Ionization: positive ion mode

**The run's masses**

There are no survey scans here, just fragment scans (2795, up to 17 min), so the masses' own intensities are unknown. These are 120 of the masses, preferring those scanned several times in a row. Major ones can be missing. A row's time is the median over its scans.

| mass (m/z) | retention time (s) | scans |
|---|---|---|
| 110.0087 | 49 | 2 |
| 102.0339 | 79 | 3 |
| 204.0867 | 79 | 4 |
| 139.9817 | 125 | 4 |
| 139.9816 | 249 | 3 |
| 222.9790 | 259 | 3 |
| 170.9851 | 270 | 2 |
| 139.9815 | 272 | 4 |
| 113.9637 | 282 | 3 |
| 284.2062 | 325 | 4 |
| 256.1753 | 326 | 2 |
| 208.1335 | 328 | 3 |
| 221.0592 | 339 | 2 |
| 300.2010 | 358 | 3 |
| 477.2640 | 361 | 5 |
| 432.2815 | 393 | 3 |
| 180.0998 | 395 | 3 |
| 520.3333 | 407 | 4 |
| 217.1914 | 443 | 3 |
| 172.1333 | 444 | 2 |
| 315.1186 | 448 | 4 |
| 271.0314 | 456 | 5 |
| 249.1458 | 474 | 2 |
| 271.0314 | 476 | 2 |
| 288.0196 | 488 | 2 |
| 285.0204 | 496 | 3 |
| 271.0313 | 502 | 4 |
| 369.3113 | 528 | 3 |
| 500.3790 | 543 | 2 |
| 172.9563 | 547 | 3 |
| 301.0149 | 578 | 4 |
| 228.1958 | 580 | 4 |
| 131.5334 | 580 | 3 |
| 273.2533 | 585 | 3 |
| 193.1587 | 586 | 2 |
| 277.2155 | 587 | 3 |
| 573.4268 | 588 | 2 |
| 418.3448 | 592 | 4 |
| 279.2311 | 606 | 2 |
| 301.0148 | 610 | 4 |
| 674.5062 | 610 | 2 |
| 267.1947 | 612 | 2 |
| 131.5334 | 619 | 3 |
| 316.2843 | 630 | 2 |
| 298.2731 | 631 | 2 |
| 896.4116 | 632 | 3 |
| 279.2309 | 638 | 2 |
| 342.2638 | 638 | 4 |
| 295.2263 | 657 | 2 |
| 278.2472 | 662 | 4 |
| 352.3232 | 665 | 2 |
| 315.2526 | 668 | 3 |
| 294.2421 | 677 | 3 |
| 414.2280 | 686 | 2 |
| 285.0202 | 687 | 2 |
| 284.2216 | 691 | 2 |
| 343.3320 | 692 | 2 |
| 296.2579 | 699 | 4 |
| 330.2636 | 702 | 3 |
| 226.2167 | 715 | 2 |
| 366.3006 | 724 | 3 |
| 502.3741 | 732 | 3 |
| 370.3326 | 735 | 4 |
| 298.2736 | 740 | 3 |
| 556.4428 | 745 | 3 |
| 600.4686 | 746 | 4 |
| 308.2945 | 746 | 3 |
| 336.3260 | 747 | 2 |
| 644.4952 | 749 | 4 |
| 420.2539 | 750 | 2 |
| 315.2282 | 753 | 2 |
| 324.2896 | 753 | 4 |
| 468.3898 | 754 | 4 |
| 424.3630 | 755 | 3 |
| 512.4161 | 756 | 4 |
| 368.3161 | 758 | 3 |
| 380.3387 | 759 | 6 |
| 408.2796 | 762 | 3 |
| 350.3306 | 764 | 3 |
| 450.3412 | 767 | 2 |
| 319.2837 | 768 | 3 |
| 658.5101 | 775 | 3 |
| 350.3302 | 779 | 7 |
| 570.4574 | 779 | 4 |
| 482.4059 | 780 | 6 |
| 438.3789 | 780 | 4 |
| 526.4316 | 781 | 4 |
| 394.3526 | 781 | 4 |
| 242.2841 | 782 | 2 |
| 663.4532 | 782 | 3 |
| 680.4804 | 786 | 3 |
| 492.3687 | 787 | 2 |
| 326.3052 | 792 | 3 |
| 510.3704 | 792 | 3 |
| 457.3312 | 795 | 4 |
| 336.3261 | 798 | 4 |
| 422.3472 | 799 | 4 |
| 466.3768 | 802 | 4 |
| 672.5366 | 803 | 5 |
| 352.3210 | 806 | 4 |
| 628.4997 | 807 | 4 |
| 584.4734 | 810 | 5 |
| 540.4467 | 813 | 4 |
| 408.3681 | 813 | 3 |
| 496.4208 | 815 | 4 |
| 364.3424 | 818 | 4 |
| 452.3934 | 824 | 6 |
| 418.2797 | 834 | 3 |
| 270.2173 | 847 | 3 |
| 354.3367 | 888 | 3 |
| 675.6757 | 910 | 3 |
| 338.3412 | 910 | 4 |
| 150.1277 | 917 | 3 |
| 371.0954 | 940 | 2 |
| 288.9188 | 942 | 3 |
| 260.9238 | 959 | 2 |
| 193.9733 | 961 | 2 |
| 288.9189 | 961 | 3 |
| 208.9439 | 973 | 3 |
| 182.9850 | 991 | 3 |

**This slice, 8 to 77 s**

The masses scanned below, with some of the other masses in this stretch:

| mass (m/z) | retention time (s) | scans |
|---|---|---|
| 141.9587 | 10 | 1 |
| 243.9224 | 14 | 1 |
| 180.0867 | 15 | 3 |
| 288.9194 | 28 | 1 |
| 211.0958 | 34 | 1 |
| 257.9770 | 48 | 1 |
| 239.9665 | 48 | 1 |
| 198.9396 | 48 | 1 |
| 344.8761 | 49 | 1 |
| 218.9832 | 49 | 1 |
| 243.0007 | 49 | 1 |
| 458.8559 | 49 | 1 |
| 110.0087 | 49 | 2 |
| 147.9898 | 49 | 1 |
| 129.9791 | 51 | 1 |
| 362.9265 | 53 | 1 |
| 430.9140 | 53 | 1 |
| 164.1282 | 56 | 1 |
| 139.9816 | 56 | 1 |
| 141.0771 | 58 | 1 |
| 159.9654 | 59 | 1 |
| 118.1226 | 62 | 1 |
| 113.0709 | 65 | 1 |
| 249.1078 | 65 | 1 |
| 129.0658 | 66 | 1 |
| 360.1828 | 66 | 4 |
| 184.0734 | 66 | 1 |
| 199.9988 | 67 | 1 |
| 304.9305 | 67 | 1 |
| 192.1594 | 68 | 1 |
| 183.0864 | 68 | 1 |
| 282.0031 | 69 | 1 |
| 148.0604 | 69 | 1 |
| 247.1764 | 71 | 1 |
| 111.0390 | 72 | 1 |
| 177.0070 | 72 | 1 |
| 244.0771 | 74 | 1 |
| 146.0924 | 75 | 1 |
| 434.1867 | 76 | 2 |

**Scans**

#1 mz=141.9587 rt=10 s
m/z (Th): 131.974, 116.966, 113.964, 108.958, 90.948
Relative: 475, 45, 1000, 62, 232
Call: Reads as inorganic or metal-containing ion. (p = 0.80)

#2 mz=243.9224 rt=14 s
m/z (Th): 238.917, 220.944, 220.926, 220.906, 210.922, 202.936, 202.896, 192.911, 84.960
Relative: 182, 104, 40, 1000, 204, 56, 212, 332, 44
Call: Reads as inorganic or metal-containing ion. (p = 0.80)

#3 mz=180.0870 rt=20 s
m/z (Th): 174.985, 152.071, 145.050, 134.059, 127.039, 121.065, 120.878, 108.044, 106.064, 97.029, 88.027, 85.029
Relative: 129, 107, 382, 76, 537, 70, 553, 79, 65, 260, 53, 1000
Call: Ion formula C6H14NO5+; adduct and structure open. (p = 0.96).
Annotated peaks:
145.050 C6H9O4+
127.039 C6H7O3+
97.029 C5H5O2+
85.029 C4H5O2+
Ranked candidates for C6H10O5 [M+NH4]+:
1,6-anhydro-b-glucose, OC1C2COC(O2)C(O)C1O 22%
3,6-anhydro-galactose, OC1OC2COC(C1O)C2O 11%
1,5-Anhydro-fructose, O=C1COC(CO)C(O)C1O 8%
2,5-Anhydro-mannose, O=CC1OC(CO)C(O)C1O 4%
none of these 55%

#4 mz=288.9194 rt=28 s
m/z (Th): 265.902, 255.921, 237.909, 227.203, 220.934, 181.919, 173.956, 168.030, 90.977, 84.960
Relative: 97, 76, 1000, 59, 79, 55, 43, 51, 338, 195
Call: Reads as inorganic or metal-containing ion. (p = 0.80)

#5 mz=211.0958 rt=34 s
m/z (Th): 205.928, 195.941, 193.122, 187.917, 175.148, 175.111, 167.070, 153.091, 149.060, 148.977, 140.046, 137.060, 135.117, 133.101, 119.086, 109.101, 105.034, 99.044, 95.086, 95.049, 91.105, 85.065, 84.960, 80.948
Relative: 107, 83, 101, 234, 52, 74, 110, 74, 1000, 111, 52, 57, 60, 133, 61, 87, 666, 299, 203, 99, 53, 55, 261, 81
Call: Best ion formula, uncertain: C11H15O4+. (p = 0.79).
Annotated peaks:
167.070 C9H11O3+
153.091 C9H13O2+
149.060 C9H9O2+
137.060 C8H9O2+
133.101 C10H13+
119.086 C9H11+
109.101 C8H13+
105.034 C7H5O+
99.044 C5H7O2+
95.086 C7H11+
95.049 C6H7O+
85.065 C5H9O+
Ranked candidates for C11H14O4 [M+H]+:
2-(2-Hydroxyethoxy)ethyl benzoate, O=C(OCCOCCO)c1ccccc1 44%
none of these 56%

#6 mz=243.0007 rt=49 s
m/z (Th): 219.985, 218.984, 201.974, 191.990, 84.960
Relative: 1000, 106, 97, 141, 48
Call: Reads as inorganic or metal-containing ion. (p = 0.80)

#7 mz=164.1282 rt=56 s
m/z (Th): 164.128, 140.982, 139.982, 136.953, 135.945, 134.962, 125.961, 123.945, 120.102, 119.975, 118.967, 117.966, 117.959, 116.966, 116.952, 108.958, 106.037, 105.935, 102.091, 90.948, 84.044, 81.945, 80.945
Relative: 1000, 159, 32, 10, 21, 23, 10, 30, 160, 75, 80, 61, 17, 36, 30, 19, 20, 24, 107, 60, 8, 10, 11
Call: C7H18NO3+; most likely C7H18NO3 as [M]+. No structure assigned.

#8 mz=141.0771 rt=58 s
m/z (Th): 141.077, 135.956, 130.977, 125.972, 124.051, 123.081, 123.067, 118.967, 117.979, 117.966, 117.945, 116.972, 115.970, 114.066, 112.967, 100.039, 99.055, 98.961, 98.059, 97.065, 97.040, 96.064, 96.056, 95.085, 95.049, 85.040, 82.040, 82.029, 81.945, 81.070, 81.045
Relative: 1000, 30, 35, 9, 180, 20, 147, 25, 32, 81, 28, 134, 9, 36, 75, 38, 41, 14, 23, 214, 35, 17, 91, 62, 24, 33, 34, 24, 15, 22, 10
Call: C5H9N4O+; most likely C5H8N4O as [M+H]+. No structure assigned.

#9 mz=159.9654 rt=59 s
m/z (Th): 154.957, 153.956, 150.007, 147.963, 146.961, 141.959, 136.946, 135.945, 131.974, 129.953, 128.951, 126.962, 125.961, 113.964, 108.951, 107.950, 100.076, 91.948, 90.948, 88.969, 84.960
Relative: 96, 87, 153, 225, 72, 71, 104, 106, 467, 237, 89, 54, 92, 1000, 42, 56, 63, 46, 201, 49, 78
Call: Reads as inorganic or metal-containing ion. (p = 0.80)

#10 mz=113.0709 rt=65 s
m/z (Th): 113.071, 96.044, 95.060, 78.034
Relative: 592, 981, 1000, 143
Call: C5H9N2O+; most likely C5H8N2O as [M+H]+. No structure assigned. (p = 0.71).
Annotated peaks:
113.071 precursor
96.044 C5H6NO+
95.060 C5H7N2+
78.034 C5H4N+

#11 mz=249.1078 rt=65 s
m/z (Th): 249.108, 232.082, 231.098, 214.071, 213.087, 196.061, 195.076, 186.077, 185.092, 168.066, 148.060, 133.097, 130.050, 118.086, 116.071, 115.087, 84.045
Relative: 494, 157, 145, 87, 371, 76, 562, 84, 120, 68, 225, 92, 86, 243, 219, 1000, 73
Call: C9H17N2O6+; most likely C9H16N2O6 as [M+H]+. No structure assigned. (p = 0.99). Class: Carboxylic acids and derivatives.
Annotated peaks:
249.108 precursor
232.082 C9H14NO6+
231.098 C9H15N2O5+
214.071 C9H12NO5+
213.087 C9H13N2O4+
196.061 C9H10NO4+
195.076 C9H11N2O3+
186.077 C8H12NO4+
185.092 C8H13N2O3+
168.066 C8H10NO3+
148.060 C5H10NO4+
133.097 C5H13N2O2+
130.050 C5H8NO3+
118.086 C5H12NO2+
116.071 C5H10NO2+
115.087 C5H11N2O+
84.045 C4H6NO+
Ranked candidates for C9H16N2O6 [M+H]+:
NCCCC(NC(=O)C(O)CC(=O)O)C(=O)O (in silico) 19%
NCCCC(NC(=O)CC(O)C(=O)O)C(=O)O (in silico) 3%
none of these 78%

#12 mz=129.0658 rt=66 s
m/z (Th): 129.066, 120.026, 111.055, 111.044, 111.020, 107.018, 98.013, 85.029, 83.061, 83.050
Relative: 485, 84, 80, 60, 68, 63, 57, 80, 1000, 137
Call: C5H9N2O2+; most likely C5H8N2O2 as [M+H]+. No structure assigned. (p = 0.84). Class: Carboxylic acids and derivatives.
Annotated peaks:
129.066 precursor
111.055 C5H7N2O+
85.029 C4H5O2+
83.061 C4H7N2+

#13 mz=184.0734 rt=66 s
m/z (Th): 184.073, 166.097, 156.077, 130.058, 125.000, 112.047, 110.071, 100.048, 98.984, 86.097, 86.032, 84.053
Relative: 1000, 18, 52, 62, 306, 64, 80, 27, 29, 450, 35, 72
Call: Best structure, with high confidence: Phosphocholine, C[N+](C)(C)CCOP(=O)([O-])O (C5H15NO4P, [M]+). This scan alone may not settle the call. (p = 0.90).
Annotated peaks:
184.073 precursor
125.000 C2H6O4P+
98.984 H4O4P+
86.097 C5H12N+
Ranked candidates for C5H14NO4P [M]+:
Phosphocholine, C[N+](C)(C)CCOP(=O)([O-])O 90%
none of these 10%

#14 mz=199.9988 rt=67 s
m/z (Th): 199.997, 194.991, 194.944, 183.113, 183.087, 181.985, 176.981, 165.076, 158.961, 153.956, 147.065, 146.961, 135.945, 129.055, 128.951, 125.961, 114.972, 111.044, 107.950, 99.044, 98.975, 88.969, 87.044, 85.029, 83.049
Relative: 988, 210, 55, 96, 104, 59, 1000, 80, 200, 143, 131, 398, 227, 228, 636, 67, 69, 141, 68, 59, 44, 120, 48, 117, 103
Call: Reads as inorganic or metal-containing ion. (p = 0.80)

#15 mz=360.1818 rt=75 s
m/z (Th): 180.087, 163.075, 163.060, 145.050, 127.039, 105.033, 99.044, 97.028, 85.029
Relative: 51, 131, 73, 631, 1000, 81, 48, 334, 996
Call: [M+NH4]+ of C20H22O5; a weak lead is Di(propylene glycol) dibenzoate, CC(COCC(C)OC(=O)c1ccccc1)OC(=O)c1ccccc1 or something close to it. This scan alone may not settle the call. (p = 0.56).
Annotated peaks:
180.087 C6H14NO5+
163.075 C10H11O2+
163.060 C6H11O5+
145.050 C6H9O4+
127.039 C6H7O3+
105.033 C7H5O+
99.044 C5H7O2+
97.028 C5H5O2+
85.029 C4H5O2+
Ranked candidates for C20H22O5 [M+NH4]+:
Di(propylene glycol) dibenzoate, CC(COCC(C)OC(=O)c1ccccc1)OC(=O)c1ccccc1 26%
2-(2-benzoyloxypropoxy)propyl benzoate, CC(COC(=O)c1ccccc1)OCC(C)OC(=O)c1ccccc1 13%
2-(1-benzoyloxypropan-2-yloxy)propyl benzoate, CC(COC(=O)c1ccccc1)OC(C)COC(=O)c1ccccc1 7%
3-(3-benzoyloxypropoxy)propyl benzoate, O=C(OCCCOCCCOC(=O)c1ccccc1)c1ccccc1 4%
none of these 50%

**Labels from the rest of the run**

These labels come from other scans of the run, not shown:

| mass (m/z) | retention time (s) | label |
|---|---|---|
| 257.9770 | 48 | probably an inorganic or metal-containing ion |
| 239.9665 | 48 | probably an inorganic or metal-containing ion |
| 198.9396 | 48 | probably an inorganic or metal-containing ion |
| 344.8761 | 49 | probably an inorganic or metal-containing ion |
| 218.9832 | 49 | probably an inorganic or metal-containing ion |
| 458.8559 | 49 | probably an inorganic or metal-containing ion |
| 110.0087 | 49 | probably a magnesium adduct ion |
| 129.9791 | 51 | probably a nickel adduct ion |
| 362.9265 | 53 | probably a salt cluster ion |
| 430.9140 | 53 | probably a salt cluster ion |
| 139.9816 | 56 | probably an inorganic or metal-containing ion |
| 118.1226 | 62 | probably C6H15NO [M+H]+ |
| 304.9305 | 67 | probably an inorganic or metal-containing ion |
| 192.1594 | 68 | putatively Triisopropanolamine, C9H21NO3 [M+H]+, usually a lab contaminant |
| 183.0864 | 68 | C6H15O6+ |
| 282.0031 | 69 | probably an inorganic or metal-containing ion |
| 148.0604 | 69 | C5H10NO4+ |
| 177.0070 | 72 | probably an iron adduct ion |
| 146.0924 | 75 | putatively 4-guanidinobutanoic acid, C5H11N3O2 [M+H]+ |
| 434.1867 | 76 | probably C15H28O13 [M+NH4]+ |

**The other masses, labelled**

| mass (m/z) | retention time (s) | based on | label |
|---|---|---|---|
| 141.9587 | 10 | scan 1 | probably an inorganic or metal-containing ion |
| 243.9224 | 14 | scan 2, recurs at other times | probably an inorganic or metal-containing ion (perhaps background, or a peak's tail) |
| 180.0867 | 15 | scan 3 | C6H14NO5+ |
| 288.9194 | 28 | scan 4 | probably an inorganic or metal-containing ion |
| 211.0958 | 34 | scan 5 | tentatively C11H15O4+ |
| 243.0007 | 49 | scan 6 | probably an inorganic or metal-containing ion |
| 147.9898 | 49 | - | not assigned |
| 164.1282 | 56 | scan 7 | probably C7H18NO3 [M]+ |
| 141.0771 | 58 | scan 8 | probably C5H8N4O [M+H]+ |
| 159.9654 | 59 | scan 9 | probably an inorganic or metal-containing ion |
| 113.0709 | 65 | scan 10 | probably C5H8N2O [M+H]+ |
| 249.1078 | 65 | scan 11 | probably C9H16N2O6 [M+H]+ |
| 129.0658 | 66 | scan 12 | probably C5H8N2O2 [M+H]+ |
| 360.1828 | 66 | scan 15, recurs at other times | tentatively Di(propylene glycol) dibenzoate or an isomer, C20H22O5 [M+NH4]+, usually a lab contaminant (perhaps background, or a peak's tail) |
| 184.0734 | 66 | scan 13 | likely Phosphocholine, C5H15NO4P [M]+ |
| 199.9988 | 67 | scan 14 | probably an inorganic or metal-containing ion |
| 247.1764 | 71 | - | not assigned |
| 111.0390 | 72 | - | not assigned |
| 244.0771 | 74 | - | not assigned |